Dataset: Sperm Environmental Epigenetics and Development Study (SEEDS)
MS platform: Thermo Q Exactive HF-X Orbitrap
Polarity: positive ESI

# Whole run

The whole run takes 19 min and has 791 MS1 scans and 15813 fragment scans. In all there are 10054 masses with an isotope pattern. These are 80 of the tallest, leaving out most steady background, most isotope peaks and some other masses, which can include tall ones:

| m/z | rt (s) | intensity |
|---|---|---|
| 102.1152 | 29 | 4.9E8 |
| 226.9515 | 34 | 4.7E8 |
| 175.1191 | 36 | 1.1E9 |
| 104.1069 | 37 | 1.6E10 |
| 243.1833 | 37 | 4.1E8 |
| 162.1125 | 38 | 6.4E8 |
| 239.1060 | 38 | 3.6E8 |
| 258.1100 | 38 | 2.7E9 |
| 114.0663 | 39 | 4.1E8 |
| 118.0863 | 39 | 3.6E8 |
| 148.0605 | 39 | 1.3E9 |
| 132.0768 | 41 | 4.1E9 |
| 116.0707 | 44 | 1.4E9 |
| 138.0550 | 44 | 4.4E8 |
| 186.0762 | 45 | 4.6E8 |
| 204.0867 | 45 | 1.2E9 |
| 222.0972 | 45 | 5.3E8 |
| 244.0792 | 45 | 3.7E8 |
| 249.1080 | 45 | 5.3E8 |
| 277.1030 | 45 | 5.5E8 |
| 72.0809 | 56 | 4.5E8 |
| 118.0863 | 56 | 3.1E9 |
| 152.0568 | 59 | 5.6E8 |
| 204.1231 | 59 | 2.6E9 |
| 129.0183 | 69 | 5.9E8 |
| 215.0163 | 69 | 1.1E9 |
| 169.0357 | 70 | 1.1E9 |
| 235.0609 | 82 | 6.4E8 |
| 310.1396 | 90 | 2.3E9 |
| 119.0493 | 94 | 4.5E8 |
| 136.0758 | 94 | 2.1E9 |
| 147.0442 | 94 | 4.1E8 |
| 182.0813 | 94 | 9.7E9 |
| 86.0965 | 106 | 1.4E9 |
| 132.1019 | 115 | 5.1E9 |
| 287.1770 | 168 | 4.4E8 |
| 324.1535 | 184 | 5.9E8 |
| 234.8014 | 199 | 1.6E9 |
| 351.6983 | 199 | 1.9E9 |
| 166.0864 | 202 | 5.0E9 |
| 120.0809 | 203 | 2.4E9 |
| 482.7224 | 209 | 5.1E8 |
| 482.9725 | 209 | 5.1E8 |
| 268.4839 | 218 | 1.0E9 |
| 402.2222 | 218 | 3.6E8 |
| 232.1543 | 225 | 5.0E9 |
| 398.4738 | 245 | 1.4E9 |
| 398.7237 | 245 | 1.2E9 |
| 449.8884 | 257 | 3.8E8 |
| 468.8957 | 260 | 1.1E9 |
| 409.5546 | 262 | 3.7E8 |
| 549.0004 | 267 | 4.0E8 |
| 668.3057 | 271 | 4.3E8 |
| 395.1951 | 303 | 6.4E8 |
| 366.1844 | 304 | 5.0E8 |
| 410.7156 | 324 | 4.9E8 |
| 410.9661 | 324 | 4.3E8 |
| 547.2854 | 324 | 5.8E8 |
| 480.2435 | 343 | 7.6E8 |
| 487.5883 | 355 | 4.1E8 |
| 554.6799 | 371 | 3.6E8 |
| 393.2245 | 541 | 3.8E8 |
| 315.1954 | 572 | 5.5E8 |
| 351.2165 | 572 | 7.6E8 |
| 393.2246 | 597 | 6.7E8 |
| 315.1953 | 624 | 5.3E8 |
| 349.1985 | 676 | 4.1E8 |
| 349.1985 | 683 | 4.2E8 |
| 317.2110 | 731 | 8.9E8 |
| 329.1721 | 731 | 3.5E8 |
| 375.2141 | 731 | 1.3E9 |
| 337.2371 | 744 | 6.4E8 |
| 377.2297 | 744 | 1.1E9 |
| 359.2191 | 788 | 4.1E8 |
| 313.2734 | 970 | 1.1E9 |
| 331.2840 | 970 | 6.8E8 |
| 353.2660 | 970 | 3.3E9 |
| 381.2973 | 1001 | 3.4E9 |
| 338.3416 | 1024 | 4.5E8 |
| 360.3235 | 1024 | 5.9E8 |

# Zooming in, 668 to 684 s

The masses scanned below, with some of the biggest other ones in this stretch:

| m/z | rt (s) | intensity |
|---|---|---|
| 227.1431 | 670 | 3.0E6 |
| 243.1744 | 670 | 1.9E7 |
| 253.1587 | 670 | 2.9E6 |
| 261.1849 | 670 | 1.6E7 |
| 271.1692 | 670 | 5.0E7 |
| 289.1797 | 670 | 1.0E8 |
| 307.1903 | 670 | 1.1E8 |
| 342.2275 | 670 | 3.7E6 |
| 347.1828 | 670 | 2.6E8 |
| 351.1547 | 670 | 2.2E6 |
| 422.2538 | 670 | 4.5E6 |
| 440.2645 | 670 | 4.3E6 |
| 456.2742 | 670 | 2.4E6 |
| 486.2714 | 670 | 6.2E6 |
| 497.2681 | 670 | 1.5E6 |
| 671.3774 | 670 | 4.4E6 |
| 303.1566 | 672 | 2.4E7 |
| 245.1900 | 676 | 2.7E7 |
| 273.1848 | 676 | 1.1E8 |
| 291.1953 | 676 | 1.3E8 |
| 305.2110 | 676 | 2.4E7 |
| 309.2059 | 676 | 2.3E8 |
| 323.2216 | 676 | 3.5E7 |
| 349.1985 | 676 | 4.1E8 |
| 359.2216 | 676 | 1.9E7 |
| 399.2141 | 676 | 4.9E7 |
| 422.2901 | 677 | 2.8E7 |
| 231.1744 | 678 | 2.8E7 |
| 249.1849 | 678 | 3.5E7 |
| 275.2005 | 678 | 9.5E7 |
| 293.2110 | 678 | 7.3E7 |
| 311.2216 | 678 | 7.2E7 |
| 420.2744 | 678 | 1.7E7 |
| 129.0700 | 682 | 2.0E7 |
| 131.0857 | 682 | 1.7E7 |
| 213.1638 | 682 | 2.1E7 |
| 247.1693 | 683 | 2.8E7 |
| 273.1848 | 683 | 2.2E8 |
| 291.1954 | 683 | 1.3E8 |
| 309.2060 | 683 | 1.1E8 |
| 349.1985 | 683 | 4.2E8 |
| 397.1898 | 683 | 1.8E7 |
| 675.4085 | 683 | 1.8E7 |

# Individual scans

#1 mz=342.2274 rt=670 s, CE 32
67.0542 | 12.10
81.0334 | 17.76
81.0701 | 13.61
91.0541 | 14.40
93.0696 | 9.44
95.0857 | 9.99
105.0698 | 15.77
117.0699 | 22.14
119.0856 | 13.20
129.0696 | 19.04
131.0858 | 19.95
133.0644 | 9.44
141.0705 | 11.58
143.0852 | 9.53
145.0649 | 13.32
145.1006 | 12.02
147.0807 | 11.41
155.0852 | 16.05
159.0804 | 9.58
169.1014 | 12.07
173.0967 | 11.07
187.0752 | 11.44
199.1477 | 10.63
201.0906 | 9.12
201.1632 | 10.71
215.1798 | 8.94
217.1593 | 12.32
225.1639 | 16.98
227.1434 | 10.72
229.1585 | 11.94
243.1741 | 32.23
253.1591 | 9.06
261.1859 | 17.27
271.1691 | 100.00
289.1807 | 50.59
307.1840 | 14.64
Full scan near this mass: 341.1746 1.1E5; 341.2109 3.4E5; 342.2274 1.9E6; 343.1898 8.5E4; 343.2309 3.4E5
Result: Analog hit: alprostadil | CCCCCC(O)C=CC1C(O)CC(=O)C1CCCCCCC(=O)O | [M+NH4]+ | delta -30.0470 | -C2H6. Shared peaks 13, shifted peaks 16. Ion C18H32NO5+, neutral C18H28O5. The link is tentative.

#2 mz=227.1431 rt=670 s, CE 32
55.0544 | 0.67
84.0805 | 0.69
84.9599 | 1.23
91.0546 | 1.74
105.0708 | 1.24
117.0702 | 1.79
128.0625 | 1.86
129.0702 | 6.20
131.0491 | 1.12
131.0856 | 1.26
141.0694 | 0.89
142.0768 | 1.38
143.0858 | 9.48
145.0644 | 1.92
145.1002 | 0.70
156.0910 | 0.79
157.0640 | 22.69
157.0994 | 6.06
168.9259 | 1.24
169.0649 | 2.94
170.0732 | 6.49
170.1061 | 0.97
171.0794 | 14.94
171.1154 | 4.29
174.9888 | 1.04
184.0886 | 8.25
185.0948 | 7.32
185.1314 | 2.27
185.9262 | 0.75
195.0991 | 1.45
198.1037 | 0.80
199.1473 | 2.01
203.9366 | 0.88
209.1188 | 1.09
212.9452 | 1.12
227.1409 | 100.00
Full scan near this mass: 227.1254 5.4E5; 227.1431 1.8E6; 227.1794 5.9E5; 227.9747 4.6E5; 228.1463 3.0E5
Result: Comes out with scan 1, whose fragments include this mass, so it may be a piece formed before the scan. From this scan alone: Mass differences fit C4H8 to 171.0794. By mass alone: 143.0858 C11H11+, 131.0856 C10H11+, 129.0702 C10H9+, 117.0702 C9H9+, 91.0546 C7H7+.

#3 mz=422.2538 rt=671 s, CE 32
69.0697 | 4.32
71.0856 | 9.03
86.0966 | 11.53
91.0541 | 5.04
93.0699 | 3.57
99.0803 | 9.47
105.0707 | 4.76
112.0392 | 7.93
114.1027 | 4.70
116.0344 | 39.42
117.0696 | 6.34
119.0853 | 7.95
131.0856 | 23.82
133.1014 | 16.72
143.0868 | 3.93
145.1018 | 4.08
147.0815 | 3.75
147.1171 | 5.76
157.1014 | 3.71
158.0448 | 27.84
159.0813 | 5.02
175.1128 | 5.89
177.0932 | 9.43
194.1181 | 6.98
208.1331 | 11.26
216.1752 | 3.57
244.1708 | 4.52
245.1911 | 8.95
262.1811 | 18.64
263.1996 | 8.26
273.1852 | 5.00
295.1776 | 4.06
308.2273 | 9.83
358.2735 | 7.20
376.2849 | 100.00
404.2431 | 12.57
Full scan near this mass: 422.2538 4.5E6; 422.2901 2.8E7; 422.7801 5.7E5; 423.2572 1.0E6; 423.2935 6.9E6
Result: Best ion formula, uncertain: C23H36NO6+. The spectrum may be mixed.

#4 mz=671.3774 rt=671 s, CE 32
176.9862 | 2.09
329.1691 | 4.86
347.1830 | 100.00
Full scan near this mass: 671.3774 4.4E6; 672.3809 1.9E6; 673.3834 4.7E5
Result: Comes out with scan 1, and together they fit one molecule, C18H28O5, as [M+NH4]+ there and [2M+Na]+ here. The ion is then C36H56NaO10+.

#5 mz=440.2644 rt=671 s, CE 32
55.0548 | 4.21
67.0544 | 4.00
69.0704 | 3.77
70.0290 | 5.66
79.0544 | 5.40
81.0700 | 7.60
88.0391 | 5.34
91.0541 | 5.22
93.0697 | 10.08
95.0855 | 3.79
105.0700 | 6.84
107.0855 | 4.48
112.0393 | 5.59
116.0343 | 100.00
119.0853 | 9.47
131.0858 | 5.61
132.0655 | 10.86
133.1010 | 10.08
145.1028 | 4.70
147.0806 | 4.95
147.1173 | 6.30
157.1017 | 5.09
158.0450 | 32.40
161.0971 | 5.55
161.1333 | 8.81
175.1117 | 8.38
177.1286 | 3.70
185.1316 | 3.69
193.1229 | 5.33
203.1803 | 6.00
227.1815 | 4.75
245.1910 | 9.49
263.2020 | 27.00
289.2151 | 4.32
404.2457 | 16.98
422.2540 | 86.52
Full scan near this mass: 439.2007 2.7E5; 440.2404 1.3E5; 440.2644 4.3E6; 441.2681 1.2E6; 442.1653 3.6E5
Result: Mass differences fit H2O to 422.2540. Best ion formula, uncertain: C23H38NO7+.

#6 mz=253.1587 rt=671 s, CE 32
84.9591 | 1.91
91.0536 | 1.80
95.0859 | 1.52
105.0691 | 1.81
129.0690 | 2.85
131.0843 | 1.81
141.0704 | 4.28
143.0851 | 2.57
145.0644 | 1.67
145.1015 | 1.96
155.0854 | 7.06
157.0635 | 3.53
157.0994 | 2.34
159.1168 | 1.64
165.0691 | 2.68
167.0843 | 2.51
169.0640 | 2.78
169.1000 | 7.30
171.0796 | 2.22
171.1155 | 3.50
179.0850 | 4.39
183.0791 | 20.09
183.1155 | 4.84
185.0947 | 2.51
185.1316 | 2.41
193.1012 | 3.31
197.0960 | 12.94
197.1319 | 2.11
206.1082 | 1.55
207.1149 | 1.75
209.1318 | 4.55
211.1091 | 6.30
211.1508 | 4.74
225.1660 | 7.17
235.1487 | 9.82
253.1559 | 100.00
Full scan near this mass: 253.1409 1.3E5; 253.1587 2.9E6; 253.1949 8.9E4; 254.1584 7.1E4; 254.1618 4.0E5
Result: Mass differences fit H2O to 235.1487, C4H8 to 197.0960. By mass alone: 159.1168 C12H15+, 155.0854 C12H11+, 145.1015 C11H13+, 141.0704 C11H9+, 95.0859 C7H11+.

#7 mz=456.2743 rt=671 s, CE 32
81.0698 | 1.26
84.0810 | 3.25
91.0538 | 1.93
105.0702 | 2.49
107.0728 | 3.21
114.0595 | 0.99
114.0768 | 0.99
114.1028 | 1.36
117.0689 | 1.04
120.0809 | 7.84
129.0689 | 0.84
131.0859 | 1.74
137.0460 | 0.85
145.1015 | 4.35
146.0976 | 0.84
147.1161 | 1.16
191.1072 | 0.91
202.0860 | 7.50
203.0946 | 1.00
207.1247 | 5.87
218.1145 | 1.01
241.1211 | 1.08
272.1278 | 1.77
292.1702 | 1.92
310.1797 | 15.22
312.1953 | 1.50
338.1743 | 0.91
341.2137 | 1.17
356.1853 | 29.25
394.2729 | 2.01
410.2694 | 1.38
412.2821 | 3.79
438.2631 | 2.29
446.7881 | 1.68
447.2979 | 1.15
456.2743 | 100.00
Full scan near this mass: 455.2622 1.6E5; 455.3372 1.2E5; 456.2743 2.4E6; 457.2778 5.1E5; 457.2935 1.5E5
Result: Best ion formula, uncertain: C27H38NO5+.

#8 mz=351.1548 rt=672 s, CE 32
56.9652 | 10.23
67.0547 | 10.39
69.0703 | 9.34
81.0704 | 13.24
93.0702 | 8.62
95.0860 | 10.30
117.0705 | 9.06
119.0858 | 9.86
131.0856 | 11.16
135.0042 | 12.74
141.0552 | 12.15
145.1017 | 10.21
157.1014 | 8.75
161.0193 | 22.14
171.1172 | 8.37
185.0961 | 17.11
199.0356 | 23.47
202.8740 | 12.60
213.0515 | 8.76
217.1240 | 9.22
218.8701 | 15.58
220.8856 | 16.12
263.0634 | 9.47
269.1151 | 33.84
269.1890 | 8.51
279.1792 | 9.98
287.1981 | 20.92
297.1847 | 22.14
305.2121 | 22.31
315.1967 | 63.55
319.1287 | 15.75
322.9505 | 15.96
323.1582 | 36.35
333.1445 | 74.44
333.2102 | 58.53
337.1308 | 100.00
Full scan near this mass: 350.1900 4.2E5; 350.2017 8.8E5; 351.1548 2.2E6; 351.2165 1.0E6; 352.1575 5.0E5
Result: Mass differences fit H2O to 333.1445, CH4O to 319.1287. By mass alone: 141.0552 C7H9O3+, 131.0856 C10H11+, 95.0860 C7H11+, 81.0704 C6H9+, 67.0547 C5H7+.

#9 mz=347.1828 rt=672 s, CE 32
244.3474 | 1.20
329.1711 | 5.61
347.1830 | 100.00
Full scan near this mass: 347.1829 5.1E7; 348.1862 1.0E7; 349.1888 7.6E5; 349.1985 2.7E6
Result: Comes out with scan 1, and together they fit one molecule, C18H28O5, as [M+NH4]+ there and [M+Na]+ here. That would make the ion C18H28NaO5+.

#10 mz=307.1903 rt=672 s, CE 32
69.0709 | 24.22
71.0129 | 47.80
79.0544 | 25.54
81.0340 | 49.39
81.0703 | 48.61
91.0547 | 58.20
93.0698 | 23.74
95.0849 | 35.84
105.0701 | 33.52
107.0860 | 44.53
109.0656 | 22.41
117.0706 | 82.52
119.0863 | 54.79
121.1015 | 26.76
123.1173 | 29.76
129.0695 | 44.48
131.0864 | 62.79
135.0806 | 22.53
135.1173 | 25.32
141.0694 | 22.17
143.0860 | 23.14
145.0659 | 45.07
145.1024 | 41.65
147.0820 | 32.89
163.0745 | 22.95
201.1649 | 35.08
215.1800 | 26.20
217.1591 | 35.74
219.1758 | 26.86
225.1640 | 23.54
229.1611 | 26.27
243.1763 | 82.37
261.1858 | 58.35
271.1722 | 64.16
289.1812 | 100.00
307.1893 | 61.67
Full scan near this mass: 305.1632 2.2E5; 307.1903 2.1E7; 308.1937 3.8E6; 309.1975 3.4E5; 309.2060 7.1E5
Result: Comes out with scan 1, and together they fit one molecule, C18H28O5, as [M+NH4]+ there and [M+H-H2O]+ here. The ion is then C18H27O4+.

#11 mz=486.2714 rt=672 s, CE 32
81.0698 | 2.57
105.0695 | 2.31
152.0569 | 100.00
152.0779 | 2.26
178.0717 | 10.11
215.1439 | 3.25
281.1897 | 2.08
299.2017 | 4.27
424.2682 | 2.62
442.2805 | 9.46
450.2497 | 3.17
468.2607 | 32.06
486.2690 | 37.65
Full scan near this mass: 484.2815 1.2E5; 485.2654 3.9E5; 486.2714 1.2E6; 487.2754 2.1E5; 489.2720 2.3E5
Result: Mass differences fit H2O to 468.2607. Peaks explained: 468.2607 C25H34N5O4+, 442.2805 C24H36N5O3+, 152.0569 C5H6N5O+. Best ion formula, uncertain: C25H36N5O5+.

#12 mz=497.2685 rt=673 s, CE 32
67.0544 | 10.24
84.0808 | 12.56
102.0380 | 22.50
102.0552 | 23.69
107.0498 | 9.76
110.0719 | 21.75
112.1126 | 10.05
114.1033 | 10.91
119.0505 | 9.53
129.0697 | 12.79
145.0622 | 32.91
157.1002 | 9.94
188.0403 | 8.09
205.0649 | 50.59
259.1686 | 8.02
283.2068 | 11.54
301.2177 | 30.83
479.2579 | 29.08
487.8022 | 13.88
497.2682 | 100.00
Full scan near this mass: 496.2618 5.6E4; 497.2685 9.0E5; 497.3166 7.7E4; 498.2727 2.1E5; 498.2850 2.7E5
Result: Mass differences fit H2O to 479.2579. The ion is C25H41N2O6S+. Likely class: Carboxylic acids and derivatives. A better scan would help confirm this.
Chance of each structure: LTD4, CCCCCC=CCC=CC=CC=CC(SCC(N)C(=O)NCC(=O)O)C(O)CCCC(=O)O as [M+H]+, p=0.08; 14,15-HxA3-D(11S), CCCCCC(O)C(C=CC(O)CC=CCC=CCCCC(=O)O)SCC(N)C(=O)NCC(=O)O as [M+H-H2O]+, p=0.03; none of these, p=0.89

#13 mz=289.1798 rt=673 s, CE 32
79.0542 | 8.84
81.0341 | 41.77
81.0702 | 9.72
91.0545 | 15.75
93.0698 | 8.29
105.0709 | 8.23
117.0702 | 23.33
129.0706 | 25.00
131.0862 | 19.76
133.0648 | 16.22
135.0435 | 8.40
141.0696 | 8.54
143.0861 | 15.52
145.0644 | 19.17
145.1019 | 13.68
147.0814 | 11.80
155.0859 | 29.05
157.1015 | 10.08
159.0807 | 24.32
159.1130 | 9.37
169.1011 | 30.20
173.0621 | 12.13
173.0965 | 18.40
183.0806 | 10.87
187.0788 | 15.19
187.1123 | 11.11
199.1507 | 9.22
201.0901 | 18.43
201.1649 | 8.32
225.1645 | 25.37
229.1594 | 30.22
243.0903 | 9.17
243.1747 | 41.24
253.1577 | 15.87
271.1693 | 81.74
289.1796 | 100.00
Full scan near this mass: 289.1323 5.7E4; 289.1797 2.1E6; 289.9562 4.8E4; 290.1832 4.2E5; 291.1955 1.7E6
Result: Comes out with scan 1, and together they fit one molecule, C18H28O5, as [M+NH4]+ there and [M+H-2H2O]+ here. The ion is then C18H25O3+.

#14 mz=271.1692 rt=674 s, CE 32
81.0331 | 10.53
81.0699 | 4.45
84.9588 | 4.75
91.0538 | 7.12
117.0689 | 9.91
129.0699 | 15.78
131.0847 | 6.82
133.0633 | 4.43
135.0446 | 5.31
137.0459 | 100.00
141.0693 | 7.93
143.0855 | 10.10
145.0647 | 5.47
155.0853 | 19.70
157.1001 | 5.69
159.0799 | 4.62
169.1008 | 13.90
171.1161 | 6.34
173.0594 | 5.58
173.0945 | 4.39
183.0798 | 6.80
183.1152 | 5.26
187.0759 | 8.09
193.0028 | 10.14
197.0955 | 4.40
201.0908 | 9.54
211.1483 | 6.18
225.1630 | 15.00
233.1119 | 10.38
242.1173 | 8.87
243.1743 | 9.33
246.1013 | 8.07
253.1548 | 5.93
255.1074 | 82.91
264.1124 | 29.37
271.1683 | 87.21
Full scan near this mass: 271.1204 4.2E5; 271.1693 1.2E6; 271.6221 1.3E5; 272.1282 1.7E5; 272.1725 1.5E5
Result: Mass differences fit CH2O2 to 225.1630. The ion is C18H23O2+. Another ion of the same compound would help confirm this. Much of the strong signal is not assigned to this ion.

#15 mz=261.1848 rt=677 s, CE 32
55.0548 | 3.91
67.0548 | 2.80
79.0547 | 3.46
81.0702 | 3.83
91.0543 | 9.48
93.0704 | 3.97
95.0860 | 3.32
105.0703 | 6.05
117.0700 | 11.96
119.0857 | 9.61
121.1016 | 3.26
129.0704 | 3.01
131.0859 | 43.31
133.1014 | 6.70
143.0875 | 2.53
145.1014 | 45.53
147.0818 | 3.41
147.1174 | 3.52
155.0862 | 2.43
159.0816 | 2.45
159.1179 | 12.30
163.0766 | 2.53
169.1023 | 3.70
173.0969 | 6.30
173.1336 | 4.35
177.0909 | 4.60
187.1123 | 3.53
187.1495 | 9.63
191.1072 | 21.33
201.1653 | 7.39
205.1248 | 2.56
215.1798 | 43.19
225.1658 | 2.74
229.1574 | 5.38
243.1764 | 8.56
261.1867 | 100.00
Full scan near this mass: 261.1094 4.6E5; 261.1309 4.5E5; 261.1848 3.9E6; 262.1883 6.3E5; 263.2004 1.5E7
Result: Assigned product ions: 215.1798 C16H23+, 191.1072 C12H15O2+, 145.1014 C11H13+, 131.0859 C10H11+. The ion is C17H25O2+.

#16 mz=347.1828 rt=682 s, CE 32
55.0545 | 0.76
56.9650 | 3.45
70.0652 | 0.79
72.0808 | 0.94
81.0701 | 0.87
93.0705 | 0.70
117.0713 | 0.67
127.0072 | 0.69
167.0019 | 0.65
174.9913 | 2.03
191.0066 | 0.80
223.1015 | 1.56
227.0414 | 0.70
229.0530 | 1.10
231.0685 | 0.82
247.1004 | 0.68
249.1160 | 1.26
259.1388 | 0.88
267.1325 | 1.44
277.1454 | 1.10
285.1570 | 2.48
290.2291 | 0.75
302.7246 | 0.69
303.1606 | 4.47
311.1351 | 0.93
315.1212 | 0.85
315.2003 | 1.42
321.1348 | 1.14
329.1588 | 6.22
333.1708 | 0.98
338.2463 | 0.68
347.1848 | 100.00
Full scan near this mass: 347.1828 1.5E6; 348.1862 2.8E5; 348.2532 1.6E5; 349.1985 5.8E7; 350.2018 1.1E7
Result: Comes out with scan 1, and the two masses fit one molecule, C18H28O5, as [M+NH4]+ there and [M+Na]+ here. Going by this scan only: By mass alone: 93.0705 C7H9+, 81.0701 C6H9+, 72.0808 C4H10N+, 70.0652 C4H8N+, 55.0545 C4H7+.

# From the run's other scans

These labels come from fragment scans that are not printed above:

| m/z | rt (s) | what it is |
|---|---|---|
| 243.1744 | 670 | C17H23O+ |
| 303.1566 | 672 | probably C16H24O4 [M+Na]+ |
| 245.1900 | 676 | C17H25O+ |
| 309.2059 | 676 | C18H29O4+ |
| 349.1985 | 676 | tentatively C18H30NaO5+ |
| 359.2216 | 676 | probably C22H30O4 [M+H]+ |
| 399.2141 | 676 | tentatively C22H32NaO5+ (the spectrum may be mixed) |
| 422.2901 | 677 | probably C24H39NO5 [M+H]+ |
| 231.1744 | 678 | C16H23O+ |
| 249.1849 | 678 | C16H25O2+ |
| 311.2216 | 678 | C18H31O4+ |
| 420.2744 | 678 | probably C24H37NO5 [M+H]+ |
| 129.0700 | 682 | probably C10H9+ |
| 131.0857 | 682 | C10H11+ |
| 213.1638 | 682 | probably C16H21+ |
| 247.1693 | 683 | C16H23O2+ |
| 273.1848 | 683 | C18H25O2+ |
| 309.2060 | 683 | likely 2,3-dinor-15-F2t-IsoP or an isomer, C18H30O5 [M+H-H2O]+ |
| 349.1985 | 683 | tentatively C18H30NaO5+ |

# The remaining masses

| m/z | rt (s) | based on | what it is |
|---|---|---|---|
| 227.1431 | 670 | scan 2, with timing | probably an in-source fragment of the molecule that gives 342.2275 (C18H28O5) |
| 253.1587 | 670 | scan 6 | unlabelled |
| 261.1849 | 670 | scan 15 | C17H25O2+ |
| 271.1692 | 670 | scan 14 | probably C18H23O2+ (the spectrum may be mixed) |
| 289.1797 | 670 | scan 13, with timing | probably [M+H-2H2O]+ of the molecule that gives 342.2275 (C18H28O5) |
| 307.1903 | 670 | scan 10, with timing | probably [M+H-H2O]+ of the molecule that gives 342.2275 (C18H28O5) |
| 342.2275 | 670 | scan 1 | probably C18H28O5 [M+NH4]+ |
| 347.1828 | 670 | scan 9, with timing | probably [M+Na]+ of the molecule that gives 342.2275 (C18H28O5) |
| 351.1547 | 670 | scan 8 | unlabelled |
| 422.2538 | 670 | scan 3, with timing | C23H36NO6+, probably an in-source fragment of the molecule that gives 440.2645 (tentatively C23H38NO7+) |
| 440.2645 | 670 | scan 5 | tentatively C23H38NO7+ |
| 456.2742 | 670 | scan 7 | tentatively C27H38NO5+ |
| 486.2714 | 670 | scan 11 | tentatively C25H36N5O5+ |
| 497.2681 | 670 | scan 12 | probably C25H41N2O6S+ |
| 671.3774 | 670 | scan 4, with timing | probably [2M+Na]+ of the molecule that gives 342.2275 (C18H28O5) |
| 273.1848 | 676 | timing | probably [M+H-2H2O]+ of the molecule that gives 309.2059 (C18H28O4) |
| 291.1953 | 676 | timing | probably [M+H-H2O]+ of the molecule that gives 309.2059 (C18H28O4) |
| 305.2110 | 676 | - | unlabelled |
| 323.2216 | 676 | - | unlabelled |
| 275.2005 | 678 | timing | probably [M+H-2H2O]+ of the molecule that gives 311.2216 (C18H30O4) |
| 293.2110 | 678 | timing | probably [M+H-H2O]+ of the molecule that gives 311.2216 (C18H30O4) |
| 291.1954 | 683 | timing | probably [M+H-2H2O]+ of the molecule that gives 309.2060 (likely 2,3-dinor-15-F2t-IsoP or an isomer) |
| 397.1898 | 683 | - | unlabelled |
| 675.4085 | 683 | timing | probably [2M+Na]+ of the molecule that gives 309.2060 (likely 2,3-dinor-15-F2t-IsoP or an isomer) |

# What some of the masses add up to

- At 670 s, 6 masses probably come from one molecule, C18H28O5: 342.2275 [M+NH4]+, 347.1828 [M+Na]+, 307.1903 [M+H-H2O]+, 289.1797 [M+H-2H2O]+, 671.3774 [2M+Na]+ and 227.1431 fragment.
- At 676 s, 3 masses probably come from one molecule, C18H28O4: 309.2059 [M+H]+, 291.1953 [M+H-H2O]+ and 273.1848 [M+H-2H2O]+.
- At 678 s, 3 masses probably come from one molecule, C18H30O4: 311.2216 [M+H]+, 293.2110 [M+H-H2O]+ and 275.2005 [M+H-2H2O]+.
- At 683 s, 3 masses probably come from one molecule, likely 2,3-dinor-15-F2t-IsoP or an isomer (C18H30O5): 309.2060 [M+H-H2O]+, 291.1954 [M+H-2H2O]+ and 675.4085 [2M+Na]+.